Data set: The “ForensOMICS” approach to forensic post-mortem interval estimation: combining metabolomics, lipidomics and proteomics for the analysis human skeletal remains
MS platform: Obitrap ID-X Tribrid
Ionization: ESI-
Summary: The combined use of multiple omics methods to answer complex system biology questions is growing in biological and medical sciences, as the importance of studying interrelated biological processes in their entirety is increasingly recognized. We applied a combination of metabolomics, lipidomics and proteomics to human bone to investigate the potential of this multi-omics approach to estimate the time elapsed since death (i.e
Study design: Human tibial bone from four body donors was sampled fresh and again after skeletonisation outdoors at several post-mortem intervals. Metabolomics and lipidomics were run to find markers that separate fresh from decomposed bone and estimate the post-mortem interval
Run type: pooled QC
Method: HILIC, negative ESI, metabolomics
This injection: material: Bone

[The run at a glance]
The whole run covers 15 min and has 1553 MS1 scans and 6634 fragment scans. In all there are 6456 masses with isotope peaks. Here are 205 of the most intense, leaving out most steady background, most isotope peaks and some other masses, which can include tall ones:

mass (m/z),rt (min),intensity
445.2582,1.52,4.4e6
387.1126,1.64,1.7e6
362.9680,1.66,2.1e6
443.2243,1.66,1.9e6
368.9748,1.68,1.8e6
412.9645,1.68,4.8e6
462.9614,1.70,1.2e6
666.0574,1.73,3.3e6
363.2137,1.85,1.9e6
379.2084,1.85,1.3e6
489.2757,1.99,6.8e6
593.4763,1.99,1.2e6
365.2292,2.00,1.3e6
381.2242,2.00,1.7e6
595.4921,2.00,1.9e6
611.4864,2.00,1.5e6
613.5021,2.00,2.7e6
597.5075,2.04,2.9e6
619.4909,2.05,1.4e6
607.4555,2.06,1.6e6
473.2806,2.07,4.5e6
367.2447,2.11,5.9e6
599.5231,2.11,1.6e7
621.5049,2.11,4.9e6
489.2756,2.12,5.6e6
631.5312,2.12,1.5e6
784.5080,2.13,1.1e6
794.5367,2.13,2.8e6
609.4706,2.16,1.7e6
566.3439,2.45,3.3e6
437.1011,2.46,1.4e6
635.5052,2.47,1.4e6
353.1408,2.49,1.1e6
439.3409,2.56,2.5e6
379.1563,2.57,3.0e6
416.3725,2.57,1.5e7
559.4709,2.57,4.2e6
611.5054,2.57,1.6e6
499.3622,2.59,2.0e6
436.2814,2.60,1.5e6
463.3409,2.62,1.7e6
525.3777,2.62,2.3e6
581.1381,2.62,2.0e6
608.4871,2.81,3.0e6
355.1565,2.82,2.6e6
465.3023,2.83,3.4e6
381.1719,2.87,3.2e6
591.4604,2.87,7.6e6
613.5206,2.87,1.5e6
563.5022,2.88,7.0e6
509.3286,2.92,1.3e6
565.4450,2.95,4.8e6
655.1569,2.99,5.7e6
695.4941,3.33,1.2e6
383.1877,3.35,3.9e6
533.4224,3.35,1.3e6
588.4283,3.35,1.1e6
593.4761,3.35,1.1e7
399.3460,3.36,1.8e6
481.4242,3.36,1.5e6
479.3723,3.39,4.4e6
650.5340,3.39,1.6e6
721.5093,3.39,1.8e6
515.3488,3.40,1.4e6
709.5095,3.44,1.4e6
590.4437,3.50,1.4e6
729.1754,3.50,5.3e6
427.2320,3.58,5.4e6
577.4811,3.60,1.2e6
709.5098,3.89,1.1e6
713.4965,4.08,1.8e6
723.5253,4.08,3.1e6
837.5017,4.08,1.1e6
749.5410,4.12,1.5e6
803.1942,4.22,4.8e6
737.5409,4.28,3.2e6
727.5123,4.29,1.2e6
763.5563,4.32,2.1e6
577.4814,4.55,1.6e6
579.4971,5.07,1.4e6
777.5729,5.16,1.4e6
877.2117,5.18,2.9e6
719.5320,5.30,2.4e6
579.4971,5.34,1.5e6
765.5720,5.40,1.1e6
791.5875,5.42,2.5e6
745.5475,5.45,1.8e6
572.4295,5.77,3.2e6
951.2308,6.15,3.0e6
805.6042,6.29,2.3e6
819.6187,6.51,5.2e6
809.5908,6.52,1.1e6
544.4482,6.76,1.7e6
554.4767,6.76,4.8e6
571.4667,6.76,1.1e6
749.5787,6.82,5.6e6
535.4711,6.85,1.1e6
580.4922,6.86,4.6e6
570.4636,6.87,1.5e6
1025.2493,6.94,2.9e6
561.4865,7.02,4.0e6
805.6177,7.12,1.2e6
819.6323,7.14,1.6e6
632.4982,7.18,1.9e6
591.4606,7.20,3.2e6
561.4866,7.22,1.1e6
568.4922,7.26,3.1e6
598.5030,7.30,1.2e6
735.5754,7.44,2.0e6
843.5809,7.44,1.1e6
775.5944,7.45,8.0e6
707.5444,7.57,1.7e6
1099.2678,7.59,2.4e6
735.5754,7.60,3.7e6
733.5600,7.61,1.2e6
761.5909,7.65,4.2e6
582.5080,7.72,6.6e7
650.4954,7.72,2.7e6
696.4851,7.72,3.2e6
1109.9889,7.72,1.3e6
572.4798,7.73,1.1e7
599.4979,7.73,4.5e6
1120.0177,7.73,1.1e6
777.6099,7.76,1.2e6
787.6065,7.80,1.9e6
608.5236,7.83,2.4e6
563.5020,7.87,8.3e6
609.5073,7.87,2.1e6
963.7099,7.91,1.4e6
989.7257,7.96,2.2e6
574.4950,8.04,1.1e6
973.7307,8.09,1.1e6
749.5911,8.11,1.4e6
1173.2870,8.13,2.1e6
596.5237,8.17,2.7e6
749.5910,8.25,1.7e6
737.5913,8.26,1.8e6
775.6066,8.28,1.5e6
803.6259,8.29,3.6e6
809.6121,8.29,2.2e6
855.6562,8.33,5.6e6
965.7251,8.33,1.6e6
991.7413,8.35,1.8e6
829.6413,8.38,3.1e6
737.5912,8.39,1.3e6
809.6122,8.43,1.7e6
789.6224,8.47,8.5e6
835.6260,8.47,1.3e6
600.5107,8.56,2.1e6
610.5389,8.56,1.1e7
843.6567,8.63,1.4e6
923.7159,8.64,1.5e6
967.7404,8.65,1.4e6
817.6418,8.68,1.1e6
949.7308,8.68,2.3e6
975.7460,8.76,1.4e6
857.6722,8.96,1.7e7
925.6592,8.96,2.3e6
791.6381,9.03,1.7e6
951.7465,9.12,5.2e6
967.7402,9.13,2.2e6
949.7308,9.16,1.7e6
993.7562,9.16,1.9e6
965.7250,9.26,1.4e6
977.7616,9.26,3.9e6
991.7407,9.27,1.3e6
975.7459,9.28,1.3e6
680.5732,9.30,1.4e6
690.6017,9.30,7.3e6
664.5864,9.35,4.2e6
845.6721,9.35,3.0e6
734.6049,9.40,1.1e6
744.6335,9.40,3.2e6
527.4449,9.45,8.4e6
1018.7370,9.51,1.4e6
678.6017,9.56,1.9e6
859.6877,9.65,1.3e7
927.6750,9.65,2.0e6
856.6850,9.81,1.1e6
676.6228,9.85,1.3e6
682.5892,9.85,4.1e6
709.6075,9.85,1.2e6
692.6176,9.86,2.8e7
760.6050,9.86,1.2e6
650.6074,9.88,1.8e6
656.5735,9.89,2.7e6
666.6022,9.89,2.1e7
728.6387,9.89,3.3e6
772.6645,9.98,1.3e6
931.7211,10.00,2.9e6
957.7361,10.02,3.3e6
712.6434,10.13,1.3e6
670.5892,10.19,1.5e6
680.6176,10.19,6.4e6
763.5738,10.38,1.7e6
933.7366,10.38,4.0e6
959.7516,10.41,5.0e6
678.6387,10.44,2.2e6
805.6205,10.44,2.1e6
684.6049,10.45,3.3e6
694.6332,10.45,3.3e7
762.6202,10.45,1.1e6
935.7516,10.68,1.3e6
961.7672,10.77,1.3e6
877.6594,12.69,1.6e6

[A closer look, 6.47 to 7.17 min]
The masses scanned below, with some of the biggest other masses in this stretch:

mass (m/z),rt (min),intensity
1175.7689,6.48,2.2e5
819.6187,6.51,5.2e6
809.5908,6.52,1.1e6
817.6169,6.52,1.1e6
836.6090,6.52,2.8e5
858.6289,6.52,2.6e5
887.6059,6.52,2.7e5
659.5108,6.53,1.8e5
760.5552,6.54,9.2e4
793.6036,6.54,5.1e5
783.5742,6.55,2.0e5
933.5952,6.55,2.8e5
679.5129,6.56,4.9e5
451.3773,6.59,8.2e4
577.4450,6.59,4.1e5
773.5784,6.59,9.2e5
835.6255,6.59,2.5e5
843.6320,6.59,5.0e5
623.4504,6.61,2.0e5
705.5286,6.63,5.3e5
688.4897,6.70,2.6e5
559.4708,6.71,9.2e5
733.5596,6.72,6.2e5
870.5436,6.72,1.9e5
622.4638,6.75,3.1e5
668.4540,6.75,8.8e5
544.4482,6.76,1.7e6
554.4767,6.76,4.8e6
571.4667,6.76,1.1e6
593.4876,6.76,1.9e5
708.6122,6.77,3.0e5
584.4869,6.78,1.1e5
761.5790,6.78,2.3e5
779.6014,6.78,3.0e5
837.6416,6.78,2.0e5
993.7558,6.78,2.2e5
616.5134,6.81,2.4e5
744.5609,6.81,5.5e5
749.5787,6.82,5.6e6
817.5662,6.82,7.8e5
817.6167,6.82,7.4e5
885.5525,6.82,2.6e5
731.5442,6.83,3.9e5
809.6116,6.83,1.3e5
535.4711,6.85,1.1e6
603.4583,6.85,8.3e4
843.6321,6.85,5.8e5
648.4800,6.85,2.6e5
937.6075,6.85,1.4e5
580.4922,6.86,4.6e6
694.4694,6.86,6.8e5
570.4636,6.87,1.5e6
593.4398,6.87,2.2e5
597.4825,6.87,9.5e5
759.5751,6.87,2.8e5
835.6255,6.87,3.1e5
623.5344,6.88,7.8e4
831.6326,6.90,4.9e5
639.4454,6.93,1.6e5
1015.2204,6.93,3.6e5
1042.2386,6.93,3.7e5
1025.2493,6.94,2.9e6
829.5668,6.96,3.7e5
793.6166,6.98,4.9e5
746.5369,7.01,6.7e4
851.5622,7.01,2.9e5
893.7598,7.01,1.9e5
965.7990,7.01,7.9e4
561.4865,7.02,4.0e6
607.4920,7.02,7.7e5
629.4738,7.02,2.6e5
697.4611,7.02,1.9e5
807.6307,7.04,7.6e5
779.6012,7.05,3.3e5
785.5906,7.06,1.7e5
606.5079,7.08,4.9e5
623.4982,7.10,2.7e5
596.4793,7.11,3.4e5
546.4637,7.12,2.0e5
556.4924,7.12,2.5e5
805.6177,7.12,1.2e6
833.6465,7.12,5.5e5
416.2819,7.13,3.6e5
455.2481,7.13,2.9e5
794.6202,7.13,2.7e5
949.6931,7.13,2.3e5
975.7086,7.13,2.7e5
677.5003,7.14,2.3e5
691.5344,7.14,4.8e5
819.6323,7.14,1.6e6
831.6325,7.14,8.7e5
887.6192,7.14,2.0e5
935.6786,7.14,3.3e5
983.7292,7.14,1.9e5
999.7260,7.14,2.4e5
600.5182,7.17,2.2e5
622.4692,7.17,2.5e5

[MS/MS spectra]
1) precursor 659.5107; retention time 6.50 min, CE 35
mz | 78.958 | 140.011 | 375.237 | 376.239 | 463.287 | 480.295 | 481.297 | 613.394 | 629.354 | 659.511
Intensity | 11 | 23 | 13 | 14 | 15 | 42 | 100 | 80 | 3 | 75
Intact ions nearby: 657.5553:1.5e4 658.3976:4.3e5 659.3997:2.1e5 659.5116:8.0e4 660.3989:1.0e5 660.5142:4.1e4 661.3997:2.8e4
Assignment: Ion formula probably C36H72N2O6P-. Some main peaks are unassigned, so the spectrum may be mixed. The spectrum may be mixed.

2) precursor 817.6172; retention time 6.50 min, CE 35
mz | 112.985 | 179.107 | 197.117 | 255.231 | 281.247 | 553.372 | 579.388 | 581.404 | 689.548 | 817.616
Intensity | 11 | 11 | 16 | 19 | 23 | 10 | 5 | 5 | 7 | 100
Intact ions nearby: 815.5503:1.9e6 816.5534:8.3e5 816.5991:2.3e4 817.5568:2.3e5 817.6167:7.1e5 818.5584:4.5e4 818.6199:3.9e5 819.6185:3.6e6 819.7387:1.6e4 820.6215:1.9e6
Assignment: Ion formula probably C49H85O9-.
Peak formulas, by exact mass: 179.107 C11H15O2-; 197.117 C11H17O3-; 255.231 C16H31O2-; 281.247 C18H33O2-; 553.372 C31H53O8-; 579.388 C33H55O8-; 581.404 C33H57O8-; 817.616 C49H85O9- precursor

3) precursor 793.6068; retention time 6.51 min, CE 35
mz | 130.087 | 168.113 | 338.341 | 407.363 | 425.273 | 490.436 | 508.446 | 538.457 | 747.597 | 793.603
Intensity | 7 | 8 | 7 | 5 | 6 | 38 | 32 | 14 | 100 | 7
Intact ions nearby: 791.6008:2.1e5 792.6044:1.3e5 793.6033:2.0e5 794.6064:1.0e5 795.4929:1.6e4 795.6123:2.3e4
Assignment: Tentatively the lipid SM 36:0;O3 (C41H85N2O7P, [M+HCOO]-). This scan alone may not settle the call.
Peak formulas, by exact mass: 130.087 C6H12NO2-; 338.341 C22H44NO-; 490.436 C28H61NO3P-; 508.446 C28H63NO4P-; 538.457 C29H65NO5P-; 747.597 C41H84N2O7P- loss of CH2O2; 793.603 C42H86N2O9P- precursor

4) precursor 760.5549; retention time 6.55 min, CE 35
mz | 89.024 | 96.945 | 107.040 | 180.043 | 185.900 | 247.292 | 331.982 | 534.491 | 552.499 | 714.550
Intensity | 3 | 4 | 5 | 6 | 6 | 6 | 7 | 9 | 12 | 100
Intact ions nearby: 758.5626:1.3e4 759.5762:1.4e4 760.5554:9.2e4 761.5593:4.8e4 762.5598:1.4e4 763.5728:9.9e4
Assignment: The ion is C41H78NO11-.
Peak formulas, by exact mass: 534.491 C34H64NO3-; 552.499 C34H66NO4-; 714.550 C40H76NO9- loss of CH2O2

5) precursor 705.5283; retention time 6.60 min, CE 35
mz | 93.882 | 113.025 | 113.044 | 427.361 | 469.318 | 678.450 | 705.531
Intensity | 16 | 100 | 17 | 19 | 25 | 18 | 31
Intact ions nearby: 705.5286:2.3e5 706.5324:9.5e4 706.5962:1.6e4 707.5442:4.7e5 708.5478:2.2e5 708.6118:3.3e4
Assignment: Ion formula probably C42H73O8-.
Peak formulas, by exact mass: 113.025 C5H5O3-; 469.318 C26H45O7-; 705.531 C42H73O8- precursor

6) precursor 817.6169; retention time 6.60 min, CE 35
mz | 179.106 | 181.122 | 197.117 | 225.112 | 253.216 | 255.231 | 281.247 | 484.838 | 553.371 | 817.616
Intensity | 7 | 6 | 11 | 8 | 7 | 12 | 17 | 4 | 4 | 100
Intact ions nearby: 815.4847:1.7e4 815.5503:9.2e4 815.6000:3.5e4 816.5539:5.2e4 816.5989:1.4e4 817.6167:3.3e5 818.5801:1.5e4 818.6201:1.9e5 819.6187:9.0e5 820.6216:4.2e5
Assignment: C49H85O9-; most likely C49H86O9 as [M-H]-. No structure assigned. Class: Glycerolipids.
Peak formulas, by exact mass: 179.106 C11H15O2-; 181.122 C11H17O2-; 197.117 C11H17O3-; 225.112 C12H17O4-; 253.216 C16H29O2-; 255.231 C16H31O2-; 281.247 C18H33O2-; 553.371 C31H53O8-; 817.616 C49H85O9- precursor

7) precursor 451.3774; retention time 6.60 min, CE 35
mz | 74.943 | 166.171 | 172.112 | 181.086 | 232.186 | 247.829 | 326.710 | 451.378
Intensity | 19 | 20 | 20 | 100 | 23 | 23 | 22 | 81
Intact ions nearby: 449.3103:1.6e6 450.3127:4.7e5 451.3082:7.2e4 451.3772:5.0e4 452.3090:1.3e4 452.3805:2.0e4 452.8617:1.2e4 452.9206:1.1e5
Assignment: Ion formula probably C28H51O4-. This scan alone may not settle the call. The spectrum may be mixed.
Peak formulas, by exact mass: 181.086 C10H13O3-; 451.378 C28H51O4- precursor

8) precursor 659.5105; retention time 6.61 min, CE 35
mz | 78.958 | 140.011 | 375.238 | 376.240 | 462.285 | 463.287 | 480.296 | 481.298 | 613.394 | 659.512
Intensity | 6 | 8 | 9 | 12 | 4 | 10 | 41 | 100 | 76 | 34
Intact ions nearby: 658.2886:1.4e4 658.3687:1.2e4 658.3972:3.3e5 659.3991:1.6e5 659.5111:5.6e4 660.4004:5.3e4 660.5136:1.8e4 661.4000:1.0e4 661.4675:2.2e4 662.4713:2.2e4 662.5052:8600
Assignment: Ion formula probably C36H72N2O6P-. Some main peaks are unassigned, so the spectrum may be mixed. The spectrum may be mixed.

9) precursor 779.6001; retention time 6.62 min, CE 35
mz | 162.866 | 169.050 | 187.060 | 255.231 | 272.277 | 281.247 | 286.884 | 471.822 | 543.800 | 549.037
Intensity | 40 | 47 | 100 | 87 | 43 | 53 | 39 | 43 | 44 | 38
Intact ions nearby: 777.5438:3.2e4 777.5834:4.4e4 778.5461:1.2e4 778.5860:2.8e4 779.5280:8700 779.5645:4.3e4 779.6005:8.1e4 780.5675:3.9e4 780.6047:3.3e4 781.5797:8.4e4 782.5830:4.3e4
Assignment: Ion formula probably C46H83O9-. This scan alone may not settle the call. Some main peaks are unassigned, so the spectrum may be mixed.

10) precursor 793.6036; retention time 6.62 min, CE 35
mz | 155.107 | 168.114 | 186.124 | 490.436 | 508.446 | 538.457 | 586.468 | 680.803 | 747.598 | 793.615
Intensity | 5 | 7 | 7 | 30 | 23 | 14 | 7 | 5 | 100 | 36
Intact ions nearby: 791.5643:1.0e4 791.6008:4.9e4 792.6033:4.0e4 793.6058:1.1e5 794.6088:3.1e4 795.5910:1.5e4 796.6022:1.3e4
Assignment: Ion formula probably C42H86N2O9P-. This scan alone may not settle the call.
Peak formulas, by exact mass: 155.107 C9H15O2-; 490.436 C28H61NO3P-; 508.446 C28H63NO4P-; 538.457 C29H65NO5P-; 747.598 C41H84N2O7P- loss of CH2O2

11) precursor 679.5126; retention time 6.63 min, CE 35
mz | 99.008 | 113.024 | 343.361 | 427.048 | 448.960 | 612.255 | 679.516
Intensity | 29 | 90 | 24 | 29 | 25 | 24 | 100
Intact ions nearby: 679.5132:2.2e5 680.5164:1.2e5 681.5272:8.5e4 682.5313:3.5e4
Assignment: Ion formula probably C40H71O8-.
Peak formulas, by exact mass: 99.008 C4H3O3-; 113.024 C5H5O3-; 679.516 C40H71O8- precursor

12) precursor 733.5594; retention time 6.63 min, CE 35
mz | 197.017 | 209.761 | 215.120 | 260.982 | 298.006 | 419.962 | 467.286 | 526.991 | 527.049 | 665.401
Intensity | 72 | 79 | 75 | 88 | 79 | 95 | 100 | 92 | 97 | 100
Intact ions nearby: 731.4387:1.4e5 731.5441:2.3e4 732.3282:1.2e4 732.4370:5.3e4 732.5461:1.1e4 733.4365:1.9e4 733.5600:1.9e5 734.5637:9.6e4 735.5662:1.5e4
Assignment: Ion formula probably C44H77O8-. This scan alone may not settle the call. Some main peaks are unassigned, so the spectrum may be mixed.

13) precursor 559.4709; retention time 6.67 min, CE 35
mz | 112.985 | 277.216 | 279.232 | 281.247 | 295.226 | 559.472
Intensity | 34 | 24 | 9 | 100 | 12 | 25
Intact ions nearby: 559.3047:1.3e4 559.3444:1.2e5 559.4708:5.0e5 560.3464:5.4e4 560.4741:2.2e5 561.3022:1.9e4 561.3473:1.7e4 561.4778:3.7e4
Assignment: The ion is C36H63O4-. Class: Fatty Acyls.
Peak formulas, by exact mass: 277.216 C18H29O2-; 279.232 C18H31O2-; 281.247 C18H33O2-; 295.226 C18H31O3-; 559.472 C36H63O4- precursor

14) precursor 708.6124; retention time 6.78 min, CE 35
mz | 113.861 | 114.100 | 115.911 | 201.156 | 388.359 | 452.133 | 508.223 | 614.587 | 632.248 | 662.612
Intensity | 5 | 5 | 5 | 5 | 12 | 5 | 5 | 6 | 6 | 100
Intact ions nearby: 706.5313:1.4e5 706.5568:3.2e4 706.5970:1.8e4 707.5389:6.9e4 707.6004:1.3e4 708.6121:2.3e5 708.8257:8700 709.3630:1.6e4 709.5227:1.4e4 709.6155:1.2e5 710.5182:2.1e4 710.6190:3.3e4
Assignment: Tentatively the lipid Cer 42:2;O3 (C42H81NO4, [M+HCOO]-). This scan alone may not settle the call.
Peak formulas, by exact mass: 388.359 C26H46NO-; 614.587 C41H76NO2- loss of C2H6O4; 662.612 C42H80NO4- loss of CH2O2

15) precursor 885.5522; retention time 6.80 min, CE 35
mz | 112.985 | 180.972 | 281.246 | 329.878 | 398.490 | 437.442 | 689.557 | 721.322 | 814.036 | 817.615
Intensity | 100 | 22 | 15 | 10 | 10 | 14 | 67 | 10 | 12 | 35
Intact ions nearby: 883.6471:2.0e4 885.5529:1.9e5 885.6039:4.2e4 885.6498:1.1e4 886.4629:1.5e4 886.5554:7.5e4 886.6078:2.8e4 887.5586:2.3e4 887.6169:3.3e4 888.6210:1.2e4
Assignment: Ion formula probably C47H82O13P-. This scan alone may not settle the call. Some main peaks are unassigned, so the spectrum may be mixed.

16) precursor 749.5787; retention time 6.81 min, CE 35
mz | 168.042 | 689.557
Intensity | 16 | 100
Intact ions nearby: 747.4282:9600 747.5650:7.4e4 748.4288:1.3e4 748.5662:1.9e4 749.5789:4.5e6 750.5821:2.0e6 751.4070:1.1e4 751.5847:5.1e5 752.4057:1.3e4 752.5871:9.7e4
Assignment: Probably SM 34:0;O2, C39H81N2O6P, as [M+HCOO]-.
Peak formulas, by exact mass: 168.042 C4H11NO4P-; 689.557 C38H78N2O6P- loss of C2H4O2

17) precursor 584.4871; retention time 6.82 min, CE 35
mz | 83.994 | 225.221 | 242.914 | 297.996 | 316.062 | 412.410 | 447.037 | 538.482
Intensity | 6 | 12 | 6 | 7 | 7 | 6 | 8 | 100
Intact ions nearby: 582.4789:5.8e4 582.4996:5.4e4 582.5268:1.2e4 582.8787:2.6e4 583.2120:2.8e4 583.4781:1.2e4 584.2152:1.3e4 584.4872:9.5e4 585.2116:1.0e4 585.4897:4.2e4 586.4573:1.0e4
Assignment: Ion formula probably C34H66NO6-.
Peak formulas, by exact mass: 225.221 C15H29O-; 538.482 C33H64NO4- loss of CH2O2

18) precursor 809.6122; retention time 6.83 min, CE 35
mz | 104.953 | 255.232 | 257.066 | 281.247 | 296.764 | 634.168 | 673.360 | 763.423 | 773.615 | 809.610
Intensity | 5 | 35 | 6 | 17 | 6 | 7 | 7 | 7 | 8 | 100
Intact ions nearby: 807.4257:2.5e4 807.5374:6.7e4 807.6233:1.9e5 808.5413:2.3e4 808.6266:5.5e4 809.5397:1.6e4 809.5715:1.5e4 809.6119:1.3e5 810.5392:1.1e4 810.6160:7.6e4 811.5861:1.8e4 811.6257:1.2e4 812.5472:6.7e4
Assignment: Ion formula probably C47H85O10-. This scan alone may not settle the call.

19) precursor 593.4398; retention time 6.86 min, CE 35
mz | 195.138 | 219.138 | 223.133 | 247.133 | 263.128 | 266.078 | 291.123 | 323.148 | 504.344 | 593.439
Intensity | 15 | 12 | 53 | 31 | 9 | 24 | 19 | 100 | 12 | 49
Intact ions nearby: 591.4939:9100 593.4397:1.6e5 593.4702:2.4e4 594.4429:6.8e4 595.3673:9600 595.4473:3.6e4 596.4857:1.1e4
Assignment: C35H61O7-; most likely C35H62O7 as [M-H]-. No structure assigned.
Peak formulas, by exact mass: 195.138 C12H19O2-; 219.138 C14H19O2-; 223.133 C13H19O3-; 247.133 C15H19O3-; 263.128 C15H19O4-; 291.123 C16H19O5-; 323.148 C17H23O6-; 593.439 C35H61O7- precursor

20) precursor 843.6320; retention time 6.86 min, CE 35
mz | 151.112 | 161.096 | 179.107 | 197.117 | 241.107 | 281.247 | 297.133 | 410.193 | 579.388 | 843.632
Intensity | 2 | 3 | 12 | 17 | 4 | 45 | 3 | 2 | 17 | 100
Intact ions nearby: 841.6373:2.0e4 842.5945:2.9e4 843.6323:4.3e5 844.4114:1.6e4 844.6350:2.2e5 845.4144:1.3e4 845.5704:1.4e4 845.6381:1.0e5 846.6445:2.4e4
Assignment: Ion formula probably C51H87O9-.
Peak formulas, by exact mass: 151.112 C10H15O-; 161.096 C11H13O-; 179.107 C11H15O2-; 197.117 C11H17O3-; 241.107 C12H17O5-; 281.247 C18H33O2-; 297.133 C15H21O6-; 579.388 C33H55O8-; 843.632 C51H87O9- precursor

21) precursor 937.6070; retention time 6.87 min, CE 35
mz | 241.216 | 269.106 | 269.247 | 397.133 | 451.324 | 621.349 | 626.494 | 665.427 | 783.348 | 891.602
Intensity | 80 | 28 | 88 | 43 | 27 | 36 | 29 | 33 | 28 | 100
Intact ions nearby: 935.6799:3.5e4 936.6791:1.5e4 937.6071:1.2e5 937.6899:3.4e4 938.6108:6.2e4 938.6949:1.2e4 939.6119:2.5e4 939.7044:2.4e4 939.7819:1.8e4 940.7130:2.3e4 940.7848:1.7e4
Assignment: Ion formula probably C48H89O17-.
Peak formulas, by exact mass: 241.216 C15H29O2-; 269.247 C17H33O2-; 397.133 C15H25O12-; 621.349 C30H53O13-; 891.602 C47H87O15- loss of CH2O2

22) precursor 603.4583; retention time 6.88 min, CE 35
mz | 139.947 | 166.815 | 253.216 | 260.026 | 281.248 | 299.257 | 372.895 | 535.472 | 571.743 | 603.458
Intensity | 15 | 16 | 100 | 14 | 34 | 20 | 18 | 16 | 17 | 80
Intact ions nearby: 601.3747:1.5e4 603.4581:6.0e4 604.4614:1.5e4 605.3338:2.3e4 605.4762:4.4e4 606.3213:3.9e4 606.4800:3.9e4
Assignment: Formula candidates: C37H63O6-, score 0.23.

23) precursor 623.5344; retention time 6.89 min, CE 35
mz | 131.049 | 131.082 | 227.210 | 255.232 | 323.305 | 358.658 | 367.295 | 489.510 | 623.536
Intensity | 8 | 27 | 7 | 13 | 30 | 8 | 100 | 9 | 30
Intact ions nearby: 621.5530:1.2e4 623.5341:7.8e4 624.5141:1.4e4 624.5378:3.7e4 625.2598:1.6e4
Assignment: C37H71N2O5-; most likely C37H72N2O5 as [M-H]-. No structure assigned. Class: Carboxylic acids and derivatives.
Peak formulas, by exact mass: 131.049 C9H7O-; 131.082 C5H11N2O2-; 255.232 C16H31O2-; 323.305 C20H39N2O-; 367.295 C21H39N2O3-; 489.510 C33H65N2- loss of C4H6O5; 623.536 C37H71N2O5- precursor
Possible structures for C37H72N2O5 [M-H]- (probability): CCCCCCCCCCCCCCCC(=O)OC(CCCCCCCC)CCCCCCC(=O)NC(CCCN)C(=O)O 0.29; CCCCCCCCCCCCCCCC(=O)OC(CCCCCCCCCCCCC)CC(=O)NC(CCCN)C(=O)O 0.22; not listed 0.49

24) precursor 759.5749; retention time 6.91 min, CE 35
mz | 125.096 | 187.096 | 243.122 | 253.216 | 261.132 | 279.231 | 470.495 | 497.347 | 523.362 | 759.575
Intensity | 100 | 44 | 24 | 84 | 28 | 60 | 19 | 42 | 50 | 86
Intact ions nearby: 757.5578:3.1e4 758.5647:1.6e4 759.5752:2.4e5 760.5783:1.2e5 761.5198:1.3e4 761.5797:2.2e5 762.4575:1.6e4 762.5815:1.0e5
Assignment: Ion formula probably C46H79O8-.
Peak formulas, by exact mass: 125.096 C8H13O-; 187.096 C9H15O4-; 243.122 C12H19O5-; 253.216 C16H29O2-; 261.132 C12H21O6-; 279.231 C18H31O2-; 497.347 C28H49O7-; 523.362 C30H51O7-; 759.575 C46H79O8- precursor

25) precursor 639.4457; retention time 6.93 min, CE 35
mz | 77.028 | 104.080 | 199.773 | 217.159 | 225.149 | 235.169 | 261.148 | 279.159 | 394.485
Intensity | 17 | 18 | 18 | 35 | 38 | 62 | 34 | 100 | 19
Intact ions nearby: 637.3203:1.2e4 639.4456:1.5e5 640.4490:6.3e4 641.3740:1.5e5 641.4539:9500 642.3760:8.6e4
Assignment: Ion formula probably C36H63O9-.
Peak formulas, by exact mass: 217.159 C15H21O-; 225.149 C13H21O3-; 235.169 C15H23O2-; 261.148 C16H21O3-; 279.159 C16H23O4-

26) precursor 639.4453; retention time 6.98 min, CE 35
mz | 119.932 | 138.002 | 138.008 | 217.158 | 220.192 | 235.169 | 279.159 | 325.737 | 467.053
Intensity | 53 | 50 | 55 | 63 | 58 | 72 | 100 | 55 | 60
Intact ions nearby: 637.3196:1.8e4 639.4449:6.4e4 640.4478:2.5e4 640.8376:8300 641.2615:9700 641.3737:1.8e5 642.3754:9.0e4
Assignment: Ion formula probably C36H63O9-. This scan alone may not settle the call. Some main peaks are unassigned, so the spectrum may be mixed.

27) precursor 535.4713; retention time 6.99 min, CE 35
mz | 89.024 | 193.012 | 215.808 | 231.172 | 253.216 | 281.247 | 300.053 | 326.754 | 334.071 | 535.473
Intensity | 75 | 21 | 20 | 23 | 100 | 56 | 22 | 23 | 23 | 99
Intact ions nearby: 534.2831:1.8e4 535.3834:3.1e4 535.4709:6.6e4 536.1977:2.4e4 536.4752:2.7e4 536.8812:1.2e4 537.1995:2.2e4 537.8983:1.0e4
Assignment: Ion formula probably C34H63O4-.
Peak formulas, by exact mass: 89.024 C3H5O3-; 253.216 C16H29O2-; 281.247 C18H33O2-; 535.473 C34H63O4- precursor
Possible structures for C34H64O4 [M-H]- (probability): 3-[(Z)-hexadec-9-enoyl]oxyoctadecanoic acid, CCCCCCC=CCCCCCCCC(=O)OC(CCCCCCCCCCCCCCC)CC(=O)O 0.10; 4-[(Z)-hexadec-9-enoyl]oxyoctadecanoic acid, CCCCCCC=CCCCCCCCC(=O)OC(CCCCCCCCCCCCCC)CCC(=O)O 0.04; 3-[(Z)-octadec-9-enoyl]oxyhexadecanoic acid, CCCCCCCCC=CCCCCCCCC(=O)OC(CCCCCCCCCCCCC)CC(=O)O 0.04; 5-(9Z-hexadecenoyloxy)-octadecanoate, CCCCCCC=CCCCCCCCC(=O)OC(CCCCCCCCCCCCC)CCCC(=O)O 0.04; 9-[(Z)-octadec-9-enoyl]oxyhexadecanoic acid, CCCCCCCCC=CCCCCCCCC(=O)OC(CCCCCCC)CCCCCCCC(=O)O 0.03; not listed 0.75

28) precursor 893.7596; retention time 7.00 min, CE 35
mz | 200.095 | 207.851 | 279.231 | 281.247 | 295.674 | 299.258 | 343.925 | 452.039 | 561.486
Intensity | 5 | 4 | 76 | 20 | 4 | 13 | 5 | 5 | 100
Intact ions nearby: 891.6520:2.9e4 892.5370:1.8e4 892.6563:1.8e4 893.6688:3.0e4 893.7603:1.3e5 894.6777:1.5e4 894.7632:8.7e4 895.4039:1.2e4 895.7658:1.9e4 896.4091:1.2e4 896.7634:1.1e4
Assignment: Ion formula probably C58H101O6-.
Peak formulas, by exact mass: 279.231 C18H31O2-; 281.247 C18H33O2-; 299.258 C18H35O3-; 561.486 C36H65O4-

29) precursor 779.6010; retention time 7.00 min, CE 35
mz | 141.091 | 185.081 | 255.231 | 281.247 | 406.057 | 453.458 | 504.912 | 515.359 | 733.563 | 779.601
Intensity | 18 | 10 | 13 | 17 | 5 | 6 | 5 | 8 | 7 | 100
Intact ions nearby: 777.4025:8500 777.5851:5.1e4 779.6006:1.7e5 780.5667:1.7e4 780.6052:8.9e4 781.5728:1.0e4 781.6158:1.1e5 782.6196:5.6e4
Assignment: Ion formula probably C46H83O9-.
Peak formulas, by exact mass: 141.091 C8H13O2-; 185.081 C9H13O4-; 255.231 C16H31O2-; 281.247 C18H33O2-; 515.359 C28H51O8-; 733.563 C44H77O8- loss of C2H6O; 779.601 C46H83O9- precursor

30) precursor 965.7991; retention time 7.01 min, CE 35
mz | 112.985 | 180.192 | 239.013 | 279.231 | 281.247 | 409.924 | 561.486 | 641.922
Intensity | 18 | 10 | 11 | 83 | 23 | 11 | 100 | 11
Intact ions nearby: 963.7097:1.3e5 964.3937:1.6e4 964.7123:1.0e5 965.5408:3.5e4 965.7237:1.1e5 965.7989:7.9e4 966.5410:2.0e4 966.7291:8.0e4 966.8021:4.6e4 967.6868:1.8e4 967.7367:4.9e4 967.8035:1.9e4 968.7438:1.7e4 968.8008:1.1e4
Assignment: Ion formula probably C65H105O5-. The spectrum may be mixed.
Peak formulas, by exact mass: 279.231 C18H31O2-; 281.247 C18H33O2-; 561.486 C36H65O4-

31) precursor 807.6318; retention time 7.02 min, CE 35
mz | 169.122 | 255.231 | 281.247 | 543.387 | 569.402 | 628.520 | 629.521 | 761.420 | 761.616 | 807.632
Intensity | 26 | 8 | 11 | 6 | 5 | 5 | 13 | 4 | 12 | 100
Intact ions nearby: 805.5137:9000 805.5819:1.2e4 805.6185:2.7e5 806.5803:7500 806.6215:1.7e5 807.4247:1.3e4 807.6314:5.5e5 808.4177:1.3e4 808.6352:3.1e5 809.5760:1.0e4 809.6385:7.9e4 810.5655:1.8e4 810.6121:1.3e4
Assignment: Ion formula probably C48H87O9-.
Peak formulas, by exact mass: 169.122 C10H17O2-; 255.231 C16H31O2-; 281.247 C18H33O2-; 543.387 C30H55O8-; 569.402 C32H57O8-; 807.632 C48H87O9- precursor

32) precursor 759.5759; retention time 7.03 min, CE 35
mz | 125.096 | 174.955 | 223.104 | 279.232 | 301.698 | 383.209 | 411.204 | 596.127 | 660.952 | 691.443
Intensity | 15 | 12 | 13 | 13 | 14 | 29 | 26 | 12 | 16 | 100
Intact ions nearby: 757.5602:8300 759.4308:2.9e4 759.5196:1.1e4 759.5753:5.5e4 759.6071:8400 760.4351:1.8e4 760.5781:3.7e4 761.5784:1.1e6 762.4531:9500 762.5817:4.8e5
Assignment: Ion formula probably C46H79O8-. This scan alone may not settle the call. Some main peaks are unassigned, so the spectrum may be mixed.

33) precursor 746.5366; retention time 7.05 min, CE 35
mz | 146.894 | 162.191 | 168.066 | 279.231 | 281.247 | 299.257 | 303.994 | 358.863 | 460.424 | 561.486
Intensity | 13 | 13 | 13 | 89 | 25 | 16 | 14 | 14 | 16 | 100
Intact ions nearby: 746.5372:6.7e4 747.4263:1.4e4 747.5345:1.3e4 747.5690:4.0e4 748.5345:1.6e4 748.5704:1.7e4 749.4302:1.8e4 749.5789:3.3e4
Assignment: Formula candidates: C40H76NO11-, score 0.20.

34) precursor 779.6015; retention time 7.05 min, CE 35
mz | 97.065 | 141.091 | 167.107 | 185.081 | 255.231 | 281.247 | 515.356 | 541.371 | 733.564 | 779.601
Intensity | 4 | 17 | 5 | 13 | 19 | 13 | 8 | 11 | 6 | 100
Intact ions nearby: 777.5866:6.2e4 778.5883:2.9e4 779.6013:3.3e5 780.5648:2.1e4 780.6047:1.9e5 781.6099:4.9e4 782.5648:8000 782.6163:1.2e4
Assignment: Ion formula probably C46H83O9-.
Peak formulas, by exact mass: 97.065 C6H9O-; 141.091 C8H13O2-; 167.107 C10H15O2-; 185.081 C9H13O4-; 255.231 C16H31O2-; 281.247 C18H33O2-; 515.356 C28H51O8-; 541.371 C30H53O8-; 733.564 C44H77O8- loss of C2H6O; 779.601 C46H83O9- precursor

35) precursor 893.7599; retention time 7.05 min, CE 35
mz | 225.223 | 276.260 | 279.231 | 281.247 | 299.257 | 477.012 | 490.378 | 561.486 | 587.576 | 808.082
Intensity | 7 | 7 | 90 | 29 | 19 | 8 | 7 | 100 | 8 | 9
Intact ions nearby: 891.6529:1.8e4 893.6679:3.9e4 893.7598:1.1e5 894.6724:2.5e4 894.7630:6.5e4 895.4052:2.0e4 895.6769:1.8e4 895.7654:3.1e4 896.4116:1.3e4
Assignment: Ion formula probably C58H101O6-.
Peak formulas, by exact mass: 225.223 C15H29O-; 279.231 C18H31O2-; 281.247 C18H33O2-; 299.257 C18H35O3-; 561.486 C36H65O4-; 587.576 C40H75O2-

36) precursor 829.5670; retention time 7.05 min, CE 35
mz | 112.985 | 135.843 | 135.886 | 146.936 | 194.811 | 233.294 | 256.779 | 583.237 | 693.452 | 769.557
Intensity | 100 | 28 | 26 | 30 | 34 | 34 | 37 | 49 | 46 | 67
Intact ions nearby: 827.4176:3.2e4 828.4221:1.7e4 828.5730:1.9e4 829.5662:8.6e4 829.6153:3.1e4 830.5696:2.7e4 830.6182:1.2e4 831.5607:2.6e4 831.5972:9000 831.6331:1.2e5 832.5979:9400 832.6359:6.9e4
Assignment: Ion formula probably C42H83N2NaO10P-. This ion alone may not settle the call.

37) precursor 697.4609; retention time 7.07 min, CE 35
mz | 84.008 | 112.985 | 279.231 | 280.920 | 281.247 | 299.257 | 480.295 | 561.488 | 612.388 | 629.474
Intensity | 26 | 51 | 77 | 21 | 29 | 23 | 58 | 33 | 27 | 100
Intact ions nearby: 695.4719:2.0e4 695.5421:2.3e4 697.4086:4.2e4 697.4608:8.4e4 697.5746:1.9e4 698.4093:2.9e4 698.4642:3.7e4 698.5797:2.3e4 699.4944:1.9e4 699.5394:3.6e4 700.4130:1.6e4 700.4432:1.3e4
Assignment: Formula candidates: C37H65N2O10-, score 0.10.

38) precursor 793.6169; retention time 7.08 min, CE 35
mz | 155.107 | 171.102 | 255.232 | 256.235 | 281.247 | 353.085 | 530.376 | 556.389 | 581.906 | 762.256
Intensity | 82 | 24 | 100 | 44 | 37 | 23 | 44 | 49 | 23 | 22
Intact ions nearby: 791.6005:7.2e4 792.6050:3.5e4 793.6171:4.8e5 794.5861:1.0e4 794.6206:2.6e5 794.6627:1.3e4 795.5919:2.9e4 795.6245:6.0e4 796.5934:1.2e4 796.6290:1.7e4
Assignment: Ion formula probably C47H85O9-.
Peak formulas, by exact mass: 155.107 C9H15O2-; 171.102 C9H15O3-; 255.232 C16H31O2-; 281.247 C18H33O2-

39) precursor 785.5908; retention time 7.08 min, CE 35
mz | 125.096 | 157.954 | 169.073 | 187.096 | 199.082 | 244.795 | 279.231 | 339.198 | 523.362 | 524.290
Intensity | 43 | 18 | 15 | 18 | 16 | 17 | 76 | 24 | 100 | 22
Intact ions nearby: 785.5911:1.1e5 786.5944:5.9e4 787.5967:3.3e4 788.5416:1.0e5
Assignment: Ion formula probably C48H81O8-.
Peak formulas, by exact mass: 125.096 C8H13O-; 187.096 C9H15O4-; 199.082 C6H15O7-; 279.231 C18H31O2-; 523.362 C30H51O7-

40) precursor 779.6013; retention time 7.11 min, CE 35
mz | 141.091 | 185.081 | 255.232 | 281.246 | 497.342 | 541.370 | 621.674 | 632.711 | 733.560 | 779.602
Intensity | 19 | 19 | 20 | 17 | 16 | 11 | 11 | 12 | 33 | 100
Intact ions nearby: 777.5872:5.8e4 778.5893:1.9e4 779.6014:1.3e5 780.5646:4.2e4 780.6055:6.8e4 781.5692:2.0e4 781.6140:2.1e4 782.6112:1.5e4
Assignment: Ion formula probably C46H83O9-.
Peak formulas, by exact mass: 141.091 C8H13O2-; 185.081 C9H13O4-; 255.232 C16H31O2-; 281.246 C18H33O2-; 497.342 C28H49O7-; 541.370 C30H53O8-; 733.560 C44H77O8- loss of C2H6O; 779.602 C46H83O9- precursor

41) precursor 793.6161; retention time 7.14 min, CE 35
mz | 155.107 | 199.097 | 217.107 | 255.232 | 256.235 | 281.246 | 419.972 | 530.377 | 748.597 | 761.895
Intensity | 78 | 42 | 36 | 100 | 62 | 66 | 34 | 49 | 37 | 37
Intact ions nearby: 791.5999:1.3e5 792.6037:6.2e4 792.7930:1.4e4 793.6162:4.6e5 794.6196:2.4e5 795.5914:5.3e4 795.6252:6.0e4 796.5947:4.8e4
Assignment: Ion formula probably C47H85O9-.
Peak formulas, by exact mass: 155.107 C9H15O2-; 199.097 C10H15O4-; 217.107 C10H17O5-; 255.232 C16H31O2-; 281.246 C18H33O2-

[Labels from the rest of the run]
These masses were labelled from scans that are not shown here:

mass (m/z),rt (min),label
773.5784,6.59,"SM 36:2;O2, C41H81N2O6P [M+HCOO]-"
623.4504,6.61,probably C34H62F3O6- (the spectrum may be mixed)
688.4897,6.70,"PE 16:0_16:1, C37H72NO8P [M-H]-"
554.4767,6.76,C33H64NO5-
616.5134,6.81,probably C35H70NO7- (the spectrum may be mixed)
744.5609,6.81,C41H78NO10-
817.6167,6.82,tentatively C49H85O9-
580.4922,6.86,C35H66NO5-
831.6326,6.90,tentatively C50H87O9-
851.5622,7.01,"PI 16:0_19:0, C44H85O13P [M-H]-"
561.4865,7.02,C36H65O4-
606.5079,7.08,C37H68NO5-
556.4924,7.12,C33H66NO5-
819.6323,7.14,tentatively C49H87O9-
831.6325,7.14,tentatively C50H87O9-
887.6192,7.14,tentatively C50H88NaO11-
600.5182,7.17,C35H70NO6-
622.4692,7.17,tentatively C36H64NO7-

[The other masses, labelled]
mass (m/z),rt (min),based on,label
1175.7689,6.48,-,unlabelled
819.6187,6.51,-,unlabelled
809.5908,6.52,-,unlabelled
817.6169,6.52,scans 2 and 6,probably C49H86O9 [M-H]-
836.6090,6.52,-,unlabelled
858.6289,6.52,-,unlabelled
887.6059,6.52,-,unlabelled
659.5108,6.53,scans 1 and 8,tentatively C36H72N2O6P- (the spectrum may be mixed)
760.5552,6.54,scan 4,C41H78NO11-
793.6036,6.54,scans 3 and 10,"tentatively SM 36:0;O3, C41H85N2O7P [M+HCOO]-"
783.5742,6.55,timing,probably [M+Cl]- of the molecule that gives 793.6036 (tentatively SM 36:0;O3)
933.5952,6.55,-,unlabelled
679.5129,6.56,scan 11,tentatively C40H71O8-
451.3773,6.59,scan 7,tentatively C28H51O4- (the spectrum may be mixed)
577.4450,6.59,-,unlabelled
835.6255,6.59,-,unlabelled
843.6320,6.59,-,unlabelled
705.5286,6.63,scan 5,tentatively C42H73O8-
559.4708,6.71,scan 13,C36H63O4-
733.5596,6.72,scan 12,tentatively C44H77O8- (the spectrum may be mixed)
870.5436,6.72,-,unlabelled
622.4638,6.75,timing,probably [M+HCOO+HCOONa]- of the molecule that gives 554.4767 (C32H63NO3)
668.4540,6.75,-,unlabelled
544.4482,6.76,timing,probably [M+Cl]- of the molecule that gives 554.4767 (C32H63NO3)
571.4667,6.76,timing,probably [M+NO3]- of the molecule that gives 554.4767 (C32H63NO3)
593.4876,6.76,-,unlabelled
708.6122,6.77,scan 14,"tentatively Cer 42:2;O3, C42H81NO4 [M+HCOO]-"
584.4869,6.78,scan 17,tentatively C34H66NO6-
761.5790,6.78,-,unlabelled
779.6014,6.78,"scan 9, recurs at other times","tentatively C46H83O9- (the spectrum may be mixed) (perhaps background, or a peak's tail)"
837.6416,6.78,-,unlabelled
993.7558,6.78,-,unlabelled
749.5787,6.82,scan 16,"likely SM 34:0;O2, C39H81N2O6P [M+HCOO]-"
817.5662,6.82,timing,probably [M+HCOO+HCOONa]- of the molecule that gives 749.5787 (likely SM 34:0;O2)
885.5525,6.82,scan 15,tentatively C47H82O13P- (the spectrum may be mixed)
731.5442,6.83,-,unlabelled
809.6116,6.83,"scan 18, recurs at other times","tentatively C47H85O10- (perhaps background, or a peak's tail)"
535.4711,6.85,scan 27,tentatively C34H63O4-
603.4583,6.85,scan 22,unlabelled
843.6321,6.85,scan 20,tentatively C51H87O9-
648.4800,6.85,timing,probably [M+HCOO+HCOONa]- of the molecule that gives 580.4922 (C34H65NO3)
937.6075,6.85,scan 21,tentatively C48H89O17-
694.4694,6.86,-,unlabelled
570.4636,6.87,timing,probably [M+Cl]- of the molecule that gives 580.4922 (C34H65NO3)
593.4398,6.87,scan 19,probably C35H62O7 [M-H]-
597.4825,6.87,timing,probably [M+NO3]- of the molecule that gives 580.4922 (C34H65NO3)
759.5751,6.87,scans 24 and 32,tentatively C46H79O8-
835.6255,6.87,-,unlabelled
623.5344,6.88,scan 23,probably C37H72N2O5 [M-H]-
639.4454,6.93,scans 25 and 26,tentatively C36H63O9-
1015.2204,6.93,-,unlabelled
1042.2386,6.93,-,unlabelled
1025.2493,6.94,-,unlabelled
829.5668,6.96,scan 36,tentatively C42H83N2NaO10P-
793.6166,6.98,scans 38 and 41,tentatively C47H85O9-
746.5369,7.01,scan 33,unlabelled
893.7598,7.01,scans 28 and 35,tentatively C58H101O6-
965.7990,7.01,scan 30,tentatively C65H105O5- (the spectrum may be mixed)
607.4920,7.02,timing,probably [M+HCOO]- of the molecule that gives 561.4865 (C36H66O4)
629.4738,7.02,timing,probably [M-H+HCOONa]- of the molecule that gives 561.4865 (C36H66O4)
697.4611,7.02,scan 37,unlabelled
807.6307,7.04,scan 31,tentatively C48H87O9-
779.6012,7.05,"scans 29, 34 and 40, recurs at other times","tentatively C46H83O9- (perhaps background, or a peak's tail)"
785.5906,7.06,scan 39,tentatively C48H81O8-
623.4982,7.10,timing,probably [M+NO3]- of the molecule that gives 606.5079 (C36H67NO3)
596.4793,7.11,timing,probably [M+Cl]- of the molecule that gives 606.5079 (C36H67NO3)
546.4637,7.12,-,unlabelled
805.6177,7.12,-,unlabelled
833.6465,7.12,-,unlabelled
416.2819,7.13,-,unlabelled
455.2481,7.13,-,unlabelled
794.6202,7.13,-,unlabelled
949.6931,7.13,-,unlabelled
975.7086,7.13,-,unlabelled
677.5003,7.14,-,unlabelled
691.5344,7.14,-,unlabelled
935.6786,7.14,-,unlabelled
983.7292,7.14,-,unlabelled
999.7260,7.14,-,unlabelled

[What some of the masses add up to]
- At 6.54 min, 2 masses probably come from one molecule, tentatively SM 36:0;O3 (C41H85N2O7P): 793.6036 [M+HCOO]- and 783.5742 [M+Cl]-.
- At 6.76 min, 4 masses probably come from one molecule, C32H63NO3: 554.4767 [M+HCOO]-, 544.4482 [M+Cl]-, 571.4667 [M+NO3]- and 622.4638 [M+HCOO+HCOONa]-.
- At 6.82 min, 2 masses probably come from one molecule, likely SM 34:0;O2 (C39H81N2O6P): 749.5787 [M+HCOO]- and 817.5662 [M+HCOO+HCOONa]-.
- At 6.86 min, 4 masses probably come from one molecule, C34H65NO3: 580.4922 [M+HCOO]-, 570.4636 [M+Cl]-, 597.4825 [M+NO3]- and 648.4800 [M+HCOO+HCOONa]-.
- At 7.02 min, 3 masses probably come from one molecule, C36H66O4: 561.4865 [M-H]-, 607.4920 [M+HCOO]- and 629.4738 [M-H+HCOONa]-.
- At 7.08 min, 3 masses probably come from one molecule, C36H67NO3: 606.5079 [M+HCOO]-, 596.4793 [M+Cl]- and 623.4982 [M+NO3]-.